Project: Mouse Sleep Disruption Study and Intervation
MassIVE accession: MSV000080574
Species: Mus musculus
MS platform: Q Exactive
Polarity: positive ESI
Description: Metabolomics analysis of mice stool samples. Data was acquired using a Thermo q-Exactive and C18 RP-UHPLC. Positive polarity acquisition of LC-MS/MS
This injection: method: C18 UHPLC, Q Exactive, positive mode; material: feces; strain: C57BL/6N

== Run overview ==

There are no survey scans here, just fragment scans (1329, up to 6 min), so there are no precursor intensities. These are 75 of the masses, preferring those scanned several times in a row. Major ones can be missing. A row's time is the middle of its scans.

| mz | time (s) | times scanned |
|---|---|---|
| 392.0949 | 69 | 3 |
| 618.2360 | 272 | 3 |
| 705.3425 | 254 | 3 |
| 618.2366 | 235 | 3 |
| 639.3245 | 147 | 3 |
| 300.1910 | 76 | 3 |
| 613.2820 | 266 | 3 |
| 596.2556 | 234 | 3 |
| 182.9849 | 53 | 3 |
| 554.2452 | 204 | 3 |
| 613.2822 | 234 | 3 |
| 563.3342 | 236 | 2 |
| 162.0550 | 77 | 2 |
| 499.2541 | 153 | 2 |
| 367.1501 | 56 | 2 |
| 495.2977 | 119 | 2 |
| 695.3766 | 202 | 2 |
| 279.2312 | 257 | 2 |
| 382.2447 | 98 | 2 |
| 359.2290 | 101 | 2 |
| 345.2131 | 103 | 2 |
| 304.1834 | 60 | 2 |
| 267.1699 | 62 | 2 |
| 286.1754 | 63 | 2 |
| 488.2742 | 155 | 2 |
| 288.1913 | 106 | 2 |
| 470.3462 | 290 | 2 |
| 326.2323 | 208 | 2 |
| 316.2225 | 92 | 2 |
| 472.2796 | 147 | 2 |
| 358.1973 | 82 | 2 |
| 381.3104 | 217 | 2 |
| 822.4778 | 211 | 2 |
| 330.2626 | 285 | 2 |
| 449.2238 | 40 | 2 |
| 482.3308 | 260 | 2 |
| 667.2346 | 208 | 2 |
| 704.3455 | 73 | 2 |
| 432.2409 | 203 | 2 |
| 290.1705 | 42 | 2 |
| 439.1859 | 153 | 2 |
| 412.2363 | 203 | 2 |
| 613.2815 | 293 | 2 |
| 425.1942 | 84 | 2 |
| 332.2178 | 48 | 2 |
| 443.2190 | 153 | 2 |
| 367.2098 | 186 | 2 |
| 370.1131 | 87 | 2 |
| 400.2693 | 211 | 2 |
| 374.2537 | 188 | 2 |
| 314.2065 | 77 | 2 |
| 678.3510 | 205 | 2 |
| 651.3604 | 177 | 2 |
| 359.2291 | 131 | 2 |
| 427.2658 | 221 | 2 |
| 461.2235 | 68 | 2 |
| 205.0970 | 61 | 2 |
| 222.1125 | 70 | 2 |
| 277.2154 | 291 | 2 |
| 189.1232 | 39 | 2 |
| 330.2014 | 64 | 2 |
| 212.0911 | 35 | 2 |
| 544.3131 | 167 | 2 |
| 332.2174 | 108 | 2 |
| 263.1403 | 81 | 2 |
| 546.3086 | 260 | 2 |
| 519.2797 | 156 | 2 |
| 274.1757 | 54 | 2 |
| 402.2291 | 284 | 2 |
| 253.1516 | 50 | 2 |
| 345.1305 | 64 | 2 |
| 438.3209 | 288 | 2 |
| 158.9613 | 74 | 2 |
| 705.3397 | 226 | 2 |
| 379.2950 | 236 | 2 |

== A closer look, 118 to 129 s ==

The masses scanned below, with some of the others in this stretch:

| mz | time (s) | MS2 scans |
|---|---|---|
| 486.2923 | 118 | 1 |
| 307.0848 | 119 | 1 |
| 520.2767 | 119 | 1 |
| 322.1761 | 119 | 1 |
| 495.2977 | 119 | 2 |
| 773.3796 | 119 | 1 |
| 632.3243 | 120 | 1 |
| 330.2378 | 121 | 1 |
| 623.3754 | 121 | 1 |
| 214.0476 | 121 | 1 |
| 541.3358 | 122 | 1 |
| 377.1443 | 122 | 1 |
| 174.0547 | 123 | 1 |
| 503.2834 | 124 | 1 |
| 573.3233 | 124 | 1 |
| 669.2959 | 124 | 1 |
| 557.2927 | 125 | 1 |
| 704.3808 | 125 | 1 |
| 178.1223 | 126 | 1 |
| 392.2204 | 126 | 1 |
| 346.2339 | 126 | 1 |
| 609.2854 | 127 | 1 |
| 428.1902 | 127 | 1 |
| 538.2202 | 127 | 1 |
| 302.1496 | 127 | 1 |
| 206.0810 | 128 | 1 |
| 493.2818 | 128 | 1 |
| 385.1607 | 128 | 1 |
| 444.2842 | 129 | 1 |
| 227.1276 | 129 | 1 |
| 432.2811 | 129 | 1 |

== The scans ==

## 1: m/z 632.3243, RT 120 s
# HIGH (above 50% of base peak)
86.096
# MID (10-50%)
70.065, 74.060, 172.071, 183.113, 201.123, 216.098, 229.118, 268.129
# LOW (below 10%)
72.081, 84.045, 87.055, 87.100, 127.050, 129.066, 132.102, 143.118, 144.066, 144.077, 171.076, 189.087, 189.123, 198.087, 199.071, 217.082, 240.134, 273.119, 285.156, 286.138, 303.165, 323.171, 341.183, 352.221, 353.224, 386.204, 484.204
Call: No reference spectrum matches. No formula scored well. By mass alone: 171.076 C7H11N2O3+, 144.066 C6H10NO3+, 87.055 C3H7N2O+, 86.096 C5H12N+, 84.045 C4H6NO+, 74.060 C3H8NO+, 72.081 C4H10N+, 70.065 C4H8N+.

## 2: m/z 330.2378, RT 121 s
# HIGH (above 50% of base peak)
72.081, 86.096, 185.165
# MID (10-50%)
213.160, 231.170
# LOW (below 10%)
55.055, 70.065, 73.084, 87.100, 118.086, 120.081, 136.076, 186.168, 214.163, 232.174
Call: C16H32N3O4+; most likely C16H31N3O4 as [M+H]+. No structure assigned. Likely class: Polypeptides.
Candidates for C16H31N3O4 [M+H]+, with the chance of each: Leu-Val-Val, CC(C)CC(N)C(=O)NC(C(=O)NC(C(=O)O)C(C)C)C(C)C, p=0.11 | Ile-Val-Val, CCC(C)C(N)C(=O)NC(C(=O)NC(C(=O)O)C(C)C)C(C)C, p=0.05 | Val-Ile-Val, CCC(C)C(NC(=O)C(N)C(C)C)C(=O)NC(C(=O)O)C(C)C, p=0.05 | Val-Leu-Val, CC(C)CC(NC(=O)C(N)C(C)C)C(=O)NC(C(=O)O)C(C)C, p=0.03 | something else, p=0.76
Peak assignments: 231.170 = C11H23N2O3+ loss of C5H9NO | 213.160 = C11H21N2O2+ | 185.165 = C10H21N2O+ | 136.076 = C8H10NO+ | 118.086 = C5H12NO2+ | 86.096 = C5H12N+ | 72.081 = C4H10N+ | 70.065 = C4H8N+

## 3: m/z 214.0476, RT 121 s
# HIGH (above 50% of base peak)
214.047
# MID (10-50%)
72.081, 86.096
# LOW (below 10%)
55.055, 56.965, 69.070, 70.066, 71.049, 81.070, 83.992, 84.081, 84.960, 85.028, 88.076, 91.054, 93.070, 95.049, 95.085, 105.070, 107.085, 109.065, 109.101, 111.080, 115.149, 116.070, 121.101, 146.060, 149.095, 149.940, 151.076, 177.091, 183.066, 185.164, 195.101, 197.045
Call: Best ion formula, uncertain: C10H9NNaO3+.

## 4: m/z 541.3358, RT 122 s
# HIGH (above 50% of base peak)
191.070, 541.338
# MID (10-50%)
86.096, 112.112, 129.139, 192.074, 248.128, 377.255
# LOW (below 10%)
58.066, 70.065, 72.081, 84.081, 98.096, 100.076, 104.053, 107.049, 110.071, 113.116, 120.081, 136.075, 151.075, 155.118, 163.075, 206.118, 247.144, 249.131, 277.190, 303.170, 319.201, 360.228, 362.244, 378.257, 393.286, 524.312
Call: C30H45N4O5+; most likely C30H44N4O5 as [M+H]+. No structure assigned.
Peak assignments: 541.338 = C30H45N4O5+ precursor | 393.286 = C21H37N4O3+ | 377.255 = C20H33N4O3+ | 362.244 = C20H32N3O3+ | 319.201 = C18H27N2O3+ | 303.170 = C17H23N2O3+ | 248.128 = C14H18NO3+ | 247.144 = C14H19N2O2+ | 206.118 = C12H16NO2+ | 191.070 = C11H11O3+ | 155.118 = C8H15N2O+ | 151.075 = C9H11O2+ | 129.139 = C7H17N2+ | 112.112 = C7H14N+ | 98.096 = C6H12N+ | 86.096 = C5H12N+ | 84.081 = C5H10N+ | 72.081 = C4H10N+ | 70.065 = C4H8N+

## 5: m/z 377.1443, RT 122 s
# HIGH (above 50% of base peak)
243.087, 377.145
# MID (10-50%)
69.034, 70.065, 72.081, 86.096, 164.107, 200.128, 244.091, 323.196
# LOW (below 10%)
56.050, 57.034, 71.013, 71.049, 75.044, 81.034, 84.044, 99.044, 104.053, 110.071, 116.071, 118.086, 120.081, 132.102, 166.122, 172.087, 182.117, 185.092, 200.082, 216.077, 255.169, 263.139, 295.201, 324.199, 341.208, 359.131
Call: Likely Riboflavin, Cc1cc2nc3c(=O)[nH]c(=O)nc-3n(CC(O)C(O)C(O)CO)c2cc1C (C17H20N4O6, [M+H]+). Likely class: Pteridines and derivatives.
Candidates for C17H20N4O6 [M+H]+, with the chance of each: Riboflavin, Cc1cc2nc3c(=O)[nH]c(=O)nc-3n(CC(O)C(O)C(O)CO)c2cc1C, p=0.81 | Cc1cc2nc3[nH]c(=O)n(CC(O)C(O)C(O)CO)c(=O)c3nc2cc1C, p=0.04 | something else, p=0.15
Peak assignments: 377.145 = C17H21N4O6+ precursor | 216.077 = C11H10N3O2+ | 185.092 = C8H13N2O3+ | 172.087 = C10H10N3+ | 166.122 = C10H16NO+ | 164.107 = C10H14NO+ | 120.081 = C8H10N+ | 116.071 = C5H10NO2+ | 110.071 = C5H8N3+ | 99.044 = C5H7O2+ | 86.096 = C5H12N+ | 81.034 = C5H5O+ | 72.081 = C4H10N+ | 71.049 = C4H7O+ | 70.065 = C4H8N+ | 69.034 = C4H5O+ | 57.034 = C3H5O+

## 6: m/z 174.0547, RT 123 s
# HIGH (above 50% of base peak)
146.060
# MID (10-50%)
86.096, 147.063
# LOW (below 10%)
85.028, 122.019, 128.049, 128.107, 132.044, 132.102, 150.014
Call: C10H8NO2+; most likely C10H7NO2 as [M+H]+. No structure assigned.
Candidates, with the chance of each: N-Phenylmaleimide, O=C1C=CC(=O)N1c1ccccc1 as [M+H]+, p=0.09 | (2-oxo-2,3-dihydro-1H-indol-3-yl)acetic acid, O=C(O)CC1C(O)=Nc2ccccc21 as [M+H-H2O]+, p=0.06 | something else, p=0.85
Peak assignments: 146.060 = C9H8NO+ loss of CO

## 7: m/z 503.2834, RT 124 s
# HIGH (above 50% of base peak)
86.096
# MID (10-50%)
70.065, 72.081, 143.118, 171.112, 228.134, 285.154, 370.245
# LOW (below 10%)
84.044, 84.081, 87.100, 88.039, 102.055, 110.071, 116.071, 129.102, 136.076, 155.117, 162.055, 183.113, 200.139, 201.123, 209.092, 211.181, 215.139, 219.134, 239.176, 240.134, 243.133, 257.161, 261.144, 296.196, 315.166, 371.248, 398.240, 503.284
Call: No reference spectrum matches. No formula scored well. By mass alone: 88.039 C3H6NO2+, 86.096 C5H12N+, 72.081 C4H10N+, 70.065 C4H8N+.

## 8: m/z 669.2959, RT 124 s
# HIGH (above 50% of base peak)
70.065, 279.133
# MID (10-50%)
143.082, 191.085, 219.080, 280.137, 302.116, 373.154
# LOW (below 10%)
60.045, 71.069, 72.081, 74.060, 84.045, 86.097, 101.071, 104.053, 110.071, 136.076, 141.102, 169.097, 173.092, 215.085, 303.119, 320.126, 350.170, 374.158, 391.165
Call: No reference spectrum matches. No formula scored well. By mass alone: 86.097 C5H12N+, 72.081 C4H10N+, 70.065 C4H8N+.

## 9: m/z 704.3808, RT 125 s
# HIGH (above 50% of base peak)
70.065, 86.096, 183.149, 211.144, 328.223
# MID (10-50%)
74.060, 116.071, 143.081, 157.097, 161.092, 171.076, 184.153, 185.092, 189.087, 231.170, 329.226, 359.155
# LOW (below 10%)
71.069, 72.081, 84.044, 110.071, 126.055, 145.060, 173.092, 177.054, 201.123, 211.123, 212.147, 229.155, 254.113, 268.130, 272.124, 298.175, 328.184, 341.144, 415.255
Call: Best ion formula, uncertain: C30H54N7O12+.
Peak assignments: 254.113 = C11H16N3O4+ | 231.170 = C11H23N2O3+ | 211.144 = C11H19N2O2+ | 185.092 = C8H13N2O3+ | 183.149 = C10H19N2O+ | 171.076 = C7H11N2O3+ | 161.092 = C6H13N2O3+ | 157.097 = C7H13N2O2+ | 143.081 = C6H11N2O2+ | 126.055 = C6H8NO2+ | 116.071 = C5H10NO2+ | 86.096 = C5H12N+ | 84.044 = C4H6NO+ | 74.060 = C3H8NO+ | 72.081 = C4H10N+ | 70.065 = C4H8N+

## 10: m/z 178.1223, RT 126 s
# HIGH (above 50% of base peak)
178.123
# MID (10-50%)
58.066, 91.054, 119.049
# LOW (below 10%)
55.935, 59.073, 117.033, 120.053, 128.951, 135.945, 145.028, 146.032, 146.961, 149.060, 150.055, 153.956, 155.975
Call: Likely trimethyl(phenacyl)azanium, C[N+](C)(C)CC(=O)c1ccccc1 (C11H16NO, [M]+). This scan alone may not settle the call.
Candidates for C11H16NO [M]+, with the chance of each: trimethyl(phenacyl)azanium, C[N+](C)(C)CC(=O)c1ccccc1, p=0.72 | something else, p=0.28
Peak assignments: 178.123 = C11H16NO+ precursor | 119.049 = C8H7O+ (piece *CC(=O)c1ccccc1) | 91.054 = C7H7+ loss of C4H9NO | 58.066 = C3H8N+ dimethyliminium

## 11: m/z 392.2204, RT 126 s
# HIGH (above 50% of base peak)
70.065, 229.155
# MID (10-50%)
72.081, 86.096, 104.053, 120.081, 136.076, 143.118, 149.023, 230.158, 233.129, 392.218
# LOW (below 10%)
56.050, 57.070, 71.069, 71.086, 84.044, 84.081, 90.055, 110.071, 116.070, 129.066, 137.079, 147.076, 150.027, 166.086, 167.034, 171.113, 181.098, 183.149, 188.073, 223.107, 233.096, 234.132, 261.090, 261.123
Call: C20H30N3O5+; most likely C20H29N3O5 as [M+H]+. No structure assigned. This scan alone may not settle the call.
Peak assignments: 392.218 = C20H30N3O5+ precursor | 261.123 = C14H17N2O3+ | 233.129 = C13H17N2O2+ | 229.155 = C11H21N2O3+ | 183.149 = C10H19N2O+ | 171.113 = C8H15N2O2+ | 166.086 = C9H12NO2+ | 149.023 = C8H5O3+ | 147.076 = C5H11N2O3+ | 143.118 = C7H15N2O+ | 136.076 = C8H10NO+ | 120.081 = C8H10N+ | 116.070 = C5H10NO2+ | 90.055 = C3H8NO2+ | 86.096 = C5H12N+ | 84.081 = C5H10N+ | 84.044 = C4H6NO+ | 72.081 = C4H10N+ | 71.086 = C5H11+ | 70.065 = C4H8N+ | 57.070 = C4H9+

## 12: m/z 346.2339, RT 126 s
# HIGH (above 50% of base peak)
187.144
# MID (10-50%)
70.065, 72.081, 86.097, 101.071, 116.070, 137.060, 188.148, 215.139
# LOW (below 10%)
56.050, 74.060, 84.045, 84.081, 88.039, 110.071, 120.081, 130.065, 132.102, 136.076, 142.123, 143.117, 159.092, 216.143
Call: C16H32N3O5+; most likely C16H31N3O5 as [M+H]+. No structure assigned. Likely class: Polypeptides.
Candidates for C16H31N3O5 [M+H]+, with the chance of each: Thr-Ile-Ile, CCC(C)C(NC(=O)C(NC(=O)C(N)C(C)O)C(C)CC)C(=O)O, p=0.18 | Thr-Leu-Ile, CCC(C)C(NC(=O)C(CC(C)C)NC(=O)C(N)C(C)O)C(=O)O, p=0.05 | Thr-Ile-Leu, CCC(C)C(NC(=O)C(N)C(C)O)C(=O)NC(CC(C)C)C(=O)O, p=0.04 | something else, p=0.73
Peak assignments: 215.139 = C10H19N2O3+ | 187.144 = C9H19N2O2+ | 159.092 = C10H11N2+ | 143.117 = C7H15N2O+ | 142.123 = C8H16NO+ | 137.060 = C8H9O2+ | 120.081 = C8H10N+ | 116.070 = C5H10NO2+ | 110.071 = C5H8N3+ | 101.071 = C4H9N2O+ | 86.097 = C5H12N+ | 84.081 = C5H10N+ | 84.045 = C4H6NO+ | 74.060 = C3H8NO+ | 72.081 = C4H10N+ | 70.065 = C4H8N+

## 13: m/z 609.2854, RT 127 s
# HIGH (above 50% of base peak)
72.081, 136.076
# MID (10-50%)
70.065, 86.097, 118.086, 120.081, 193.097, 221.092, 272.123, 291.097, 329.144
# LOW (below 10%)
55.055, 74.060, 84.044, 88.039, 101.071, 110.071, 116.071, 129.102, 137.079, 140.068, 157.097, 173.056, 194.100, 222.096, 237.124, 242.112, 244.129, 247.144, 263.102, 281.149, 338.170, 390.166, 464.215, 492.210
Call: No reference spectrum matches. Tentative formulas, best first: C26H45N2O14+, score 0.16. By mass alone: 120.081 C8H10N+, 118.086 C5H12NO2+, 116.071 C5H10NO2+, 101.071 C4H9N2O+, 86.097 C5H12N+, 72.081 C4H10N+, 70.065 C4H8N+.

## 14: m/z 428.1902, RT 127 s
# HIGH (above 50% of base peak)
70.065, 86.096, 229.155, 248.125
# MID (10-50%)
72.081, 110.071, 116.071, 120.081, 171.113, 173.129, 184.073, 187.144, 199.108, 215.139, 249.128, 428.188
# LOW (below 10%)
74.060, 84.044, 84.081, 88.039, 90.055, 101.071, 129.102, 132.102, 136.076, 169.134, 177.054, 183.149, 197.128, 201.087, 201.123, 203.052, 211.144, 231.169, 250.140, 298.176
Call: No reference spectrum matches. No formula scored well. Losses from the precursor: C6H12O6 to 248.125. By mass alone: 120.081 C8H10N+, 116.071 C5H10NO2+, 90.055 C3H8NO2+, 86.096 C5H12N+, 84.081 C5H10N+, 84.044 C4H6NO+, 74.060 C3H8NO+, 72.081 C4H10N+, 70.065 C4H8N+.

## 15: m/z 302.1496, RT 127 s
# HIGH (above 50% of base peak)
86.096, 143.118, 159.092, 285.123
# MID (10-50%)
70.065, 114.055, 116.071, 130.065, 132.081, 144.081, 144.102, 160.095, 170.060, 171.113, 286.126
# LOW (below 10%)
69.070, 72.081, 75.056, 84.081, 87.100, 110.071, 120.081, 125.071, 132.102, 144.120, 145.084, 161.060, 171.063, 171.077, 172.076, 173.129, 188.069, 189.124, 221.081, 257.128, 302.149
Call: [M+H]+ of C16H19N3O3; probably trp-pro, NC(Cc1c[nH]c2ccccc12)C(=O)N1CCCC1C(=O)O or a near isomer. Likely class: Carboxylic acids and derivatives.
Peak assignments: 302.149 = C16H20N3O3+ precursor | 285.123 = C16H17N2O3+ loss of NH3 | 257.128 = C15H17N2O2+ loss of CH3NO | 172.076 = C11H10NO+ | 171.113 = C8H15N2O2+ | 171.077 = C7H11N2O3+ | 170.060 = C11H8NO+ | 161.060 = C10H9O2+ | 159.092 = C10H11N2+ | 144.102 = C7H14NO2+ | 144.081 = C10H10N+ | 143.118 = C7H15N2O+ | 132.102 = C6H14NO2+ | 132.081 = C9H10N+ | 130.065 = C9H8N+ | 116.071 = C5H10NO2+ | 114.055 = C5H8NO2+ | 86.096 = C5H12N+ | 75.056 = C2H7N2O+ | 70.065 = C4H8N+

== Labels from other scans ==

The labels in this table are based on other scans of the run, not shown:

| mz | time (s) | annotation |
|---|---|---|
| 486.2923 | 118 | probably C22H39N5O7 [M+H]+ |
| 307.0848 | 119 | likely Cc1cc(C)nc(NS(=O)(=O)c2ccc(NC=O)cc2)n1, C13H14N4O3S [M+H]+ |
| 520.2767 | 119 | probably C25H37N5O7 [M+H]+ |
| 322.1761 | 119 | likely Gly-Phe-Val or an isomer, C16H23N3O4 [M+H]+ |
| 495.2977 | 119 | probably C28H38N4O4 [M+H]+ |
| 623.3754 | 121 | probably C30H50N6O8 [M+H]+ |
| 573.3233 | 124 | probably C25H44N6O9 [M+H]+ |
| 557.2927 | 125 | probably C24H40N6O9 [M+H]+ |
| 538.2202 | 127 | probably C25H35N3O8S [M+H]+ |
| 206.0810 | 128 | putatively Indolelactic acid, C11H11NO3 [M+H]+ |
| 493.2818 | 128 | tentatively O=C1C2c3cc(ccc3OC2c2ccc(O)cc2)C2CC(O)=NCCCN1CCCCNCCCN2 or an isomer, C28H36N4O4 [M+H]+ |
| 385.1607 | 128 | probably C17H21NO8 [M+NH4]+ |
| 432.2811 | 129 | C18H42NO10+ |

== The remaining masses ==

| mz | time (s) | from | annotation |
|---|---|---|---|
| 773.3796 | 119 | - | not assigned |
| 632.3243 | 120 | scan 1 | not assigned |
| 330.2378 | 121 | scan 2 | probably C16H31N3O4 [M+H]+ |
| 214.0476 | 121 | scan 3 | tentatively C10H9NNaO3+ |
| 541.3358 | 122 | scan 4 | probably C30H44N4O5 [M+H]+ |
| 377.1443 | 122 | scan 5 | likely Riboflavin, C17H20N4O6 [M+H]+ |
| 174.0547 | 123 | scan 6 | probably C10H7NO2 [M+H]+ |
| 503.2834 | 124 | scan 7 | not assigned |
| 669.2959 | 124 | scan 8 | not assigned |
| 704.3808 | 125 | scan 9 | tentatively C30H54N7O12+ |
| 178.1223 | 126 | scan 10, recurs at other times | likely trimethyl(phenacyl)azanium, C11H16NO [M]+ (perhaps background, or a peak's tail) |
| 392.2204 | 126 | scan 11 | probably C20H29N3O5 [M+H]+ |
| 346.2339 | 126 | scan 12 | probably C16H31N3O5 [M+H]+ |
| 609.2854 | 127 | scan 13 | not assigned |
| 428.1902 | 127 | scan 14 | not assigned |
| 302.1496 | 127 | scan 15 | likely trp-pro or an isomer, C16H19N3O3 [M+H]+ |
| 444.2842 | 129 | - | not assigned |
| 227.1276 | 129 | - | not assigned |